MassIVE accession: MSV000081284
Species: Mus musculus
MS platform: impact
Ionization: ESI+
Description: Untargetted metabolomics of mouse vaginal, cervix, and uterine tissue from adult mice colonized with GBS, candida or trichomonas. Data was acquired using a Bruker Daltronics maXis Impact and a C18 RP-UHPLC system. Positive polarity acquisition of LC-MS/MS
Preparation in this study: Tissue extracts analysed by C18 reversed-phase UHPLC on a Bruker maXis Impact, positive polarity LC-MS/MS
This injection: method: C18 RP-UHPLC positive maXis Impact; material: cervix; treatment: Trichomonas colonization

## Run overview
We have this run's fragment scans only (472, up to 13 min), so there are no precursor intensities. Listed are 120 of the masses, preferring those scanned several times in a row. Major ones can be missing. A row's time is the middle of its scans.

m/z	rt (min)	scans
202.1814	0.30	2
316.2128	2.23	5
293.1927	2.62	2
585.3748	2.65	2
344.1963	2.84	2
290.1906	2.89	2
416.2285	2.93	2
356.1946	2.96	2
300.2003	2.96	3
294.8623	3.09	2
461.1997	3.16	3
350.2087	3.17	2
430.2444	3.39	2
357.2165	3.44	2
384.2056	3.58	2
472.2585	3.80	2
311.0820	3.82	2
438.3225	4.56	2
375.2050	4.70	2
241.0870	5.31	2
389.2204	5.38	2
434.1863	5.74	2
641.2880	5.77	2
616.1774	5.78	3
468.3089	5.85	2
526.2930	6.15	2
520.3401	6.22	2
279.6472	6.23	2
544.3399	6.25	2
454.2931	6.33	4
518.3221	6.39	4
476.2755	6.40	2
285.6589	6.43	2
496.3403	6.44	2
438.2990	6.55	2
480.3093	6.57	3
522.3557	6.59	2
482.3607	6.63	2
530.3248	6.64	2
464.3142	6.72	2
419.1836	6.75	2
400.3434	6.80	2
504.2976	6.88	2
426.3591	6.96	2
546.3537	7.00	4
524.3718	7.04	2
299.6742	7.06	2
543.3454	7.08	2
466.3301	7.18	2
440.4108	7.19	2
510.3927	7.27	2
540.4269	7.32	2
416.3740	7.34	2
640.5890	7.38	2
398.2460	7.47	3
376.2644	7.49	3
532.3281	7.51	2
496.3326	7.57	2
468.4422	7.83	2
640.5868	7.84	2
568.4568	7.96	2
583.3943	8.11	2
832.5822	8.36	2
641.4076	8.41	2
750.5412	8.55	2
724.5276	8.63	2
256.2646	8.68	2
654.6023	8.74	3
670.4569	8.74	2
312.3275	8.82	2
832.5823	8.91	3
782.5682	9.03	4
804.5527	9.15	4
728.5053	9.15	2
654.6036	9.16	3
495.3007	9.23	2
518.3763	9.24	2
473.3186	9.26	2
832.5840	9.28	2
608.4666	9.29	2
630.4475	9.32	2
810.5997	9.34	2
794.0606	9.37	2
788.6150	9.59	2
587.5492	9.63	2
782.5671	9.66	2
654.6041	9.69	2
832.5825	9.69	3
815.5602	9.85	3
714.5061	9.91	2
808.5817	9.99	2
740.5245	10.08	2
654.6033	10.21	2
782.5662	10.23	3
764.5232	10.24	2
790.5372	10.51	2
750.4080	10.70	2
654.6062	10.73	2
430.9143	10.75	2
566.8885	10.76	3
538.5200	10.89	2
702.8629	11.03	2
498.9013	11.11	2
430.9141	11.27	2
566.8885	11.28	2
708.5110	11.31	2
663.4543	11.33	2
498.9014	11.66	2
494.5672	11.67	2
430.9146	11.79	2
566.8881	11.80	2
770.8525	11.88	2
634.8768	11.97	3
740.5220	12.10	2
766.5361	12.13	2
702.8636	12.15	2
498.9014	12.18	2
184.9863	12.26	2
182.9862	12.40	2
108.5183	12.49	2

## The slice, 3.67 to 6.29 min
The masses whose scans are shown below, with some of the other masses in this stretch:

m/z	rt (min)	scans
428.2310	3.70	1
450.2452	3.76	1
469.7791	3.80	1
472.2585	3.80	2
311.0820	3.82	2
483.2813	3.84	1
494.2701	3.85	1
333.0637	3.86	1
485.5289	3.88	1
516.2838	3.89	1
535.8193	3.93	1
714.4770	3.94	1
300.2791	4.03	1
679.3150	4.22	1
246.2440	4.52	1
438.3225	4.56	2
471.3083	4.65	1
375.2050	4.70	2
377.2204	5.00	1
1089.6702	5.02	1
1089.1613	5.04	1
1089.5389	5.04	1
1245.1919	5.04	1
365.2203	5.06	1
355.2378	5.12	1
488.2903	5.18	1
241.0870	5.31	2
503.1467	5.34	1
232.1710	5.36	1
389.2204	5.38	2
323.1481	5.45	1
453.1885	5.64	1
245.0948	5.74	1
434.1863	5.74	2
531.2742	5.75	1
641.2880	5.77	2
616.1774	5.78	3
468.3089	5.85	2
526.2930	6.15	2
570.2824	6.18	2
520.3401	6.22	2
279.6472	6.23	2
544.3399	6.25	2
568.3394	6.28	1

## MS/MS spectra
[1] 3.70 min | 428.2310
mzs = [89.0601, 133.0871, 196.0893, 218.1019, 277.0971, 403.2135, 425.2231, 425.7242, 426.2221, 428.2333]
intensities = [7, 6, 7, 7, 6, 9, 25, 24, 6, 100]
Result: Low-mass fragments fit 133.0871 C6H13O3+, 89.0601 C4H9O2+.

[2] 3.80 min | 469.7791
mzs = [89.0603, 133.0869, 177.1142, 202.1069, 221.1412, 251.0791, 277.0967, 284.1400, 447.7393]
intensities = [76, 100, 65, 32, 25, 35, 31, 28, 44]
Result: Low-mass fragments fit 133.0869 C6H13O3+, 89.0603 C4H9O2+.

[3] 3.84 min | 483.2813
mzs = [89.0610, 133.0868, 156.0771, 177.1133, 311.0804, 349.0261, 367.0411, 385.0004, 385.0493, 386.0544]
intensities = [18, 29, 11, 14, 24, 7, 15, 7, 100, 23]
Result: Low-mass fragments fit 156.0771 C6H10N3O2+, 89.0610 C4H9O2+.

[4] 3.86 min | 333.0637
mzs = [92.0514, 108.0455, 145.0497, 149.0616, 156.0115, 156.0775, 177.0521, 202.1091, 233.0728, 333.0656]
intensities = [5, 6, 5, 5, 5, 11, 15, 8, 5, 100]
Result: Tentatively Sulfadimethoxine, COc1cc(NS(=O)(=O)c2ccc(N)cc2)nc(OC)n1 (C12H14N4O4S, [M+Na]+).
Assigned peaks:
333.0656: precursor
177.0521: C6H8N3NaO2+•
156.0775: C6H10N3O2+ (C6H4NNaO2S lost)
156.0115: C6H6NO2S+ (C6H8N3NaO2 lost)
149.0616: C9H9O2+ (C3H5N4NaO2S lost)
108.0455: C6H6NO+
Candidates for C12H14N4O4S [M+Na]+, with the chance of each:
Sulfadimethoxine, COc1cc(NS(=O)(=O)c2ccc(N)cc2)nc(OC)n1 0.54
Sulfadoxine, COc1ncnc(NS(=O)(=O)c2ccc(N)cc2)c1OC 0.05
sulphamoprine, COc1cc(OC)nc(NS(=O)(=O)c2ccc(N)cc2)n1 0.03
none of these 0.38

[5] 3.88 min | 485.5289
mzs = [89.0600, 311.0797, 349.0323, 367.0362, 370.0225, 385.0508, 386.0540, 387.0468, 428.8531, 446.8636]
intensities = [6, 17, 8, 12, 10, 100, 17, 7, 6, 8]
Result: Reads as inorganic or metal-containing ion. This scan alone may not settle the call.

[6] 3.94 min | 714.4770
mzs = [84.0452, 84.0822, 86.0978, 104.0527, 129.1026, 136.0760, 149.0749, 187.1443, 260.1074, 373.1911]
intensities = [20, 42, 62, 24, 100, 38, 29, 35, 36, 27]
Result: Low-mass fragments fit 86.0978 C5H12N+, 84.0822 C5H10N+, 84.0452 C4H6NO+.

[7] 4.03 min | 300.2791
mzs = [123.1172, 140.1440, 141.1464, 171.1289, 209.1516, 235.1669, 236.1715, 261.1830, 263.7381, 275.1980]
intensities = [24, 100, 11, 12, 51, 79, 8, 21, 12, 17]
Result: Unassigned.

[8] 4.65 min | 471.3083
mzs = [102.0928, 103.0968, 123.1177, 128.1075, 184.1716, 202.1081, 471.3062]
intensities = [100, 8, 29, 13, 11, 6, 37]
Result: Best ion formula, uncertain: C24H43N2O7+.
Assigned peaks:
471.3062: precursor
202.1081: C9H16NO4+
184.1716: C11H22NO+
128.1075: C7H14NO+
123.1177: C9H15+
102.0928: C5H12NO+

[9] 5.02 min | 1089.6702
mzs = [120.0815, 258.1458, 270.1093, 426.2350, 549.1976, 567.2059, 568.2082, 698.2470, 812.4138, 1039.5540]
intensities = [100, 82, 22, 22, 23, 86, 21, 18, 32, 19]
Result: Low-mass fragments fit 120.0815 C8H10N+.

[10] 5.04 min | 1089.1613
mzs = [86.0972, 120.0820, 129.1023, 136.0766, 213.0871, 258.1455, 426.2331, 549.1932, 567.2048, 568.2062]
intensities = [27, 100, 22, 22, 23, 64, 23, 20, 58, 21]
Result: Low-mass fragments fit 120.0820 C8H10N+, 86.0972 C5H12N+.

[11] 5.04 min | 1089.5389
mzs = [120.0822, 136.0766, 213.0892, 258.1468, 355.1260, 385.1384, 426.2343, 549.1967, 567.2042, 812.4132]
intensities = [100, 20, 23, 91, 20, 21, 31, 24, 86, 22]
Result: Low-mass fragments fit 120.0822 C8H10N+.

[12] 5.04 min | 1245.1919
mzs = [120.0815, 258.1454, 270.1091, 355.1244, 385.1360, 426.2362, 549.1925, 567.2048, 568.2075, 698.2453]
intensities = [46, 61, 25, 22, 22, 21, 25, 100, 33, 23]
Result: Low-mass fragments fit 120.0815 C8H10N+.

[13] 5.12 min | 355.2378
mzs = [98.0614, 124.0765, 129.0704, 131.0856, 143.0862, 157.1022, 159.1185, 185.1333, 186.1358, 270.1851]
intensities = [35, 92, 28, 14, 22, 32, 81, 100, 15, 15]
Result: Best ion formula, uncertain: C22H31N2O2+.
Assigned peaks:
185.1333: C14H17+ (C8H14N2O2 lost)
159.1185: C12H15+ (C10H16N2O2 lost)
157.1022: C12H13+ (C10H18N2O2 lost)
143.0862: C11H11+
131.0856: C10H11+
129.0704: C10H9+
124.0765: C7H10NO+
98.0614: C5H8NO+

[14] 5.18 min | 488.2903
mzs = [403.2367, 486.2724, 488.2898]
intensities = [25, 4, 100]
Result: Best ion formula, uncertain: C28H39N3NaO3+. This scan alone may not settle the call.
Assigned peaks:
488.2898: precursor
403.2367: C24H32N2NaO2+ (C4H7NO lost)

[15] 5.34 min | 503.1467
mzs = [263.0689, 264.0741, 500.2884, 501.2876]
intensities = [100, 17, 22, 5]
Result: Best ion formula, uncertain: C30H24NaO6+.
Assigned peaks:
263.0689: C15H12NaO3+

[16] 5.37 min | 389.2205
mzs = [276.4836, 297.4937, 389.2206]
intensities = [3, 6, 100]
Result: Best ion formula, uncertain: C21H25N8+. This scan alone may not settle the call.

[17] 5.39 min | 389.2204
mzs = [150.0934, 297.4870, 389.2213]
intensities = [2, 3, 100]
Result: Best ion formula, uncertain: C21H25N8+. This scan alone may not settle the call.

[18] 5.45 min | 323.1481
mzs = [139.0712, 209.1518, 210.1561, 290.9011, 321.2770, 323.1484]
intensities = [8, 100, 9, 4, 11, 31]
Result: Best ion formula, uncertain: C15H24NaO6+. This scan alone may not settle the call.
Assigned peaks:
323.1484: precursor
209.1518: C11H22NaO2+ (C4H2O4 lost)

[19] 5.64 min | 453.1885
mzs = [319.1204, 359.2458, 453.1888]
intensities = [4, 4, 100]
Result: Best ion formula, uncertain: C24H30NaO7+. This scan alone may not settle the call.
Assigned peaks:
453.1888: precursor
319.1204: C17H19O6+ (C7H11NaO lost)

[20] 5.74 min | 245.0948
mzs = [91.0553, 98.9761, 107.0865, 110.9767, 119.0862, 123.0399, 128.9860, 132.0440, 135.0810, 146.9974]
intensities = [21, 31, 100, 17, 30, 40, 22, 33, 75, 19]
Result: Low-mass fragments fit 119.0862 C9H11+, 107.0865 C8H11+, 91.0553 C7H7+.

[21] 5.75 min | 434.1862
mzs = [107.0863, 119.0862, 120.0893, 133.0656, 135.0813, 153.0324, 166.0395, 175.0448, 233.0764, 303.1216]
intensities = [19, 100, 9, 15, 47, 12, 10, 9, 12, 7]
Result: Low-mass fragments fit 119.0862 C9H11+, 107.0863 C8H11+.

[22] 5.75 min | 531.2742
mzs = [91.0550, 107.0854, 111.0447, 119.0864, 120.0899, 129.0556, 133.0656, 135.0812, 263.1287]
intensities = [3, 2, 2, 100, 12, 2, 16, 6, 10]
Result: Candidate ion formulas, none certain: C25H43N2O8S+ 0.16. Low-mass fragments fit 119.0864 C9H11+.

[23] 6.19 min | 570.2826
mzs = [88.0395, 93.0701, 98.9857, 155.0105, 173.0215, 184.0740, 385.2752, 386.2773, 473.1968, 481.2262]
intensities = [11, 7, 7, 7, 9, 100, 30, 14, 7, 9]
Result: Likely the lipid LPS 22:6 (C28H44NO9P, [M+H]+).
Assigned peaks:
473.1968: C22H34O9P+ (C6H11N lost)
184.0740: C5H15NO4P+
173.0215: C3H10O6P+
155.0105: C3H8O5P+
98.9857: H4O4P+
93.0701: C7H9+
88.0395: C3H6NO2+

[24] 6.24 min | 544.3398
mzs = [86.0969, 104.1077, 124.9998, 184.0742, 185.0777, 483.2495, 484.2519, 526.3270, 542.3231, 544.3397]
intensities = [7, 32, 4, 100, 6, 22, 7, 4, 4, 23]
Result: Likely the lipid LPC 20:4 (C28H50NO7P, [M+H]+).
Assigned peaks:
544.3397: precursor
184.0742: C5H15NO4P+
124.9998: C2H6O4P+
104.1077: C5H14NO+
86.0969: C5H12N+

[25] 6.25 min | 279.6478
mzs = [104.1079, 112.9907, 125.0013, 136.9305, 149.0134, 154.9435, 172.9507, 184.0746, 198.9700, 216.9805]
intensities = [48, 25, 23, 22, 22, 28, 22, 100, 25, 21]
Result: Unknown.

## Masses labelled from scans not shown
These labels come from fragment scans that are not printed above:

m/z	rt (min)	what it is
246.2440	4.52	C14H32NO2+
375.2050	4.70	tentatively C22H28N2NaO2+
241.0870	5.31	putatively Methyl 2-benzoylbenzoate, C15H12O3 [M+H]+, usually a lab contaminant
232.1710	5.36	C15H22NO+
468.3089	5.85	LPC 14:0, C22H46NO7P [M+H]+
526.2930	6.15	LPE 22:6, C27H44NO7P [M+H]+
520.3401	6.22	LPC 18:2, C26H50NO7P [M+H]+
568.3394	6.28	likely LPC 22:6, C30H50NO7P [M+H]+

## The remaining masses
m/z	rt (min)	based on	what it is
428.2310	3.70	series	likely a PEG-type polymer or detergent, in a series with steps of C2H4O
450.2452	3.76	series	likely a PEG-type polymer or detergent, in a series with steps of C2H4O
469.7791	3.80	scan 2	not assigned
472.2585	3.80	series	likely a PEG-type polymer or detergent, in a series with steps of C2H4O
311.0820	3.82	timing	probably [M+H]+ of the molecule that gives 333.0637 (tentatively Sulfadimethoxine), often an added standard
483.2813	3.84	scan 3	not assigned
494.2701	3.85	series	likely a PEG-type polymer or detergent, in a series with steps of C2H4O
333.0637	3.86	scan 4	tentatively Sulfadimethoxine, C12H14N4O4S [M+Na]+, often an added standard
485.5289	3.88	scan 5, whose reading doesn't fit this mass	not assigned
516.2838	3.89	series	likely a PEG-type polymer or detergent, in a series with steps of C2H4O
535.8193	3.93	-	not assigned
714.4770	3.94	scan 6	not assigned
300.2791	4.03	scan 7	not assigned
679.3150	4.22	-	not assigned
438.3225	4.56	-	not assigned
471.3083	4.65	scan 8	tentatively C24H43N2O7+
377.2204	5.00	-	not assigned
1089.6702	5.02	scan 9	not assigned
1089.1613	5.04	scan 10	not assigned
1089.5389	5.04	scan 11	not assigned
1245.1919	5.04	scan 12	not assigned
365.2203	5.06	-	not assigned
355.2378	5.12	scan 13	tentatively C22H31N2O2+
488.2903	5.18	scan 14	tentatively C28H39N3NaO3+
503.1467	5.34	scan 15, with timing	probably [2M+Na]+ of the molecule that gives 241.0870 (putatively Methyl 2-benzoylbenzoate), usually a lab contaminant
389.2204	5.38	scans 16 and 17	tentatively C21H25N8+
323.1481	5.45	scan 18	tentatively C15H24NaO6+
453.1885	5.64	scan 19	tentatively C24H30NaO7+
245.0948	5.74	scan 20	not assigned
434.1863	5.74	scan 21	not assigned
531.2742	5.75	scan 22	not assigned
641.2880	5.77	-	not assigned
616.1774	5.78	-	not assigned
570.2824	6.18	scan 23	likely LPS 22:6, C28H44NO9P [M+H]+
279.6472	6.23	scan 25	not assigned
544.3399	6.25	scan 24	likely LPC 20:4, C28H50NO7P [M+H]+

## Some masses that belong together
- At 3.86 min, 2 masses probably come from one molecule, tentatively Sulfadimethoxine (C12H14N4O4S), often an added standard: 333.0637 [M+Na]+ and 311.0820 [M+H]+.
- At 5.31 min, 2 masses probably come from one molecule, putatively Methyl 2-benzoylbenzoate (C15H12O3), usually a lab contaminant: 241.0870 [M+H]+ and 503.1467 [2M+Na]+.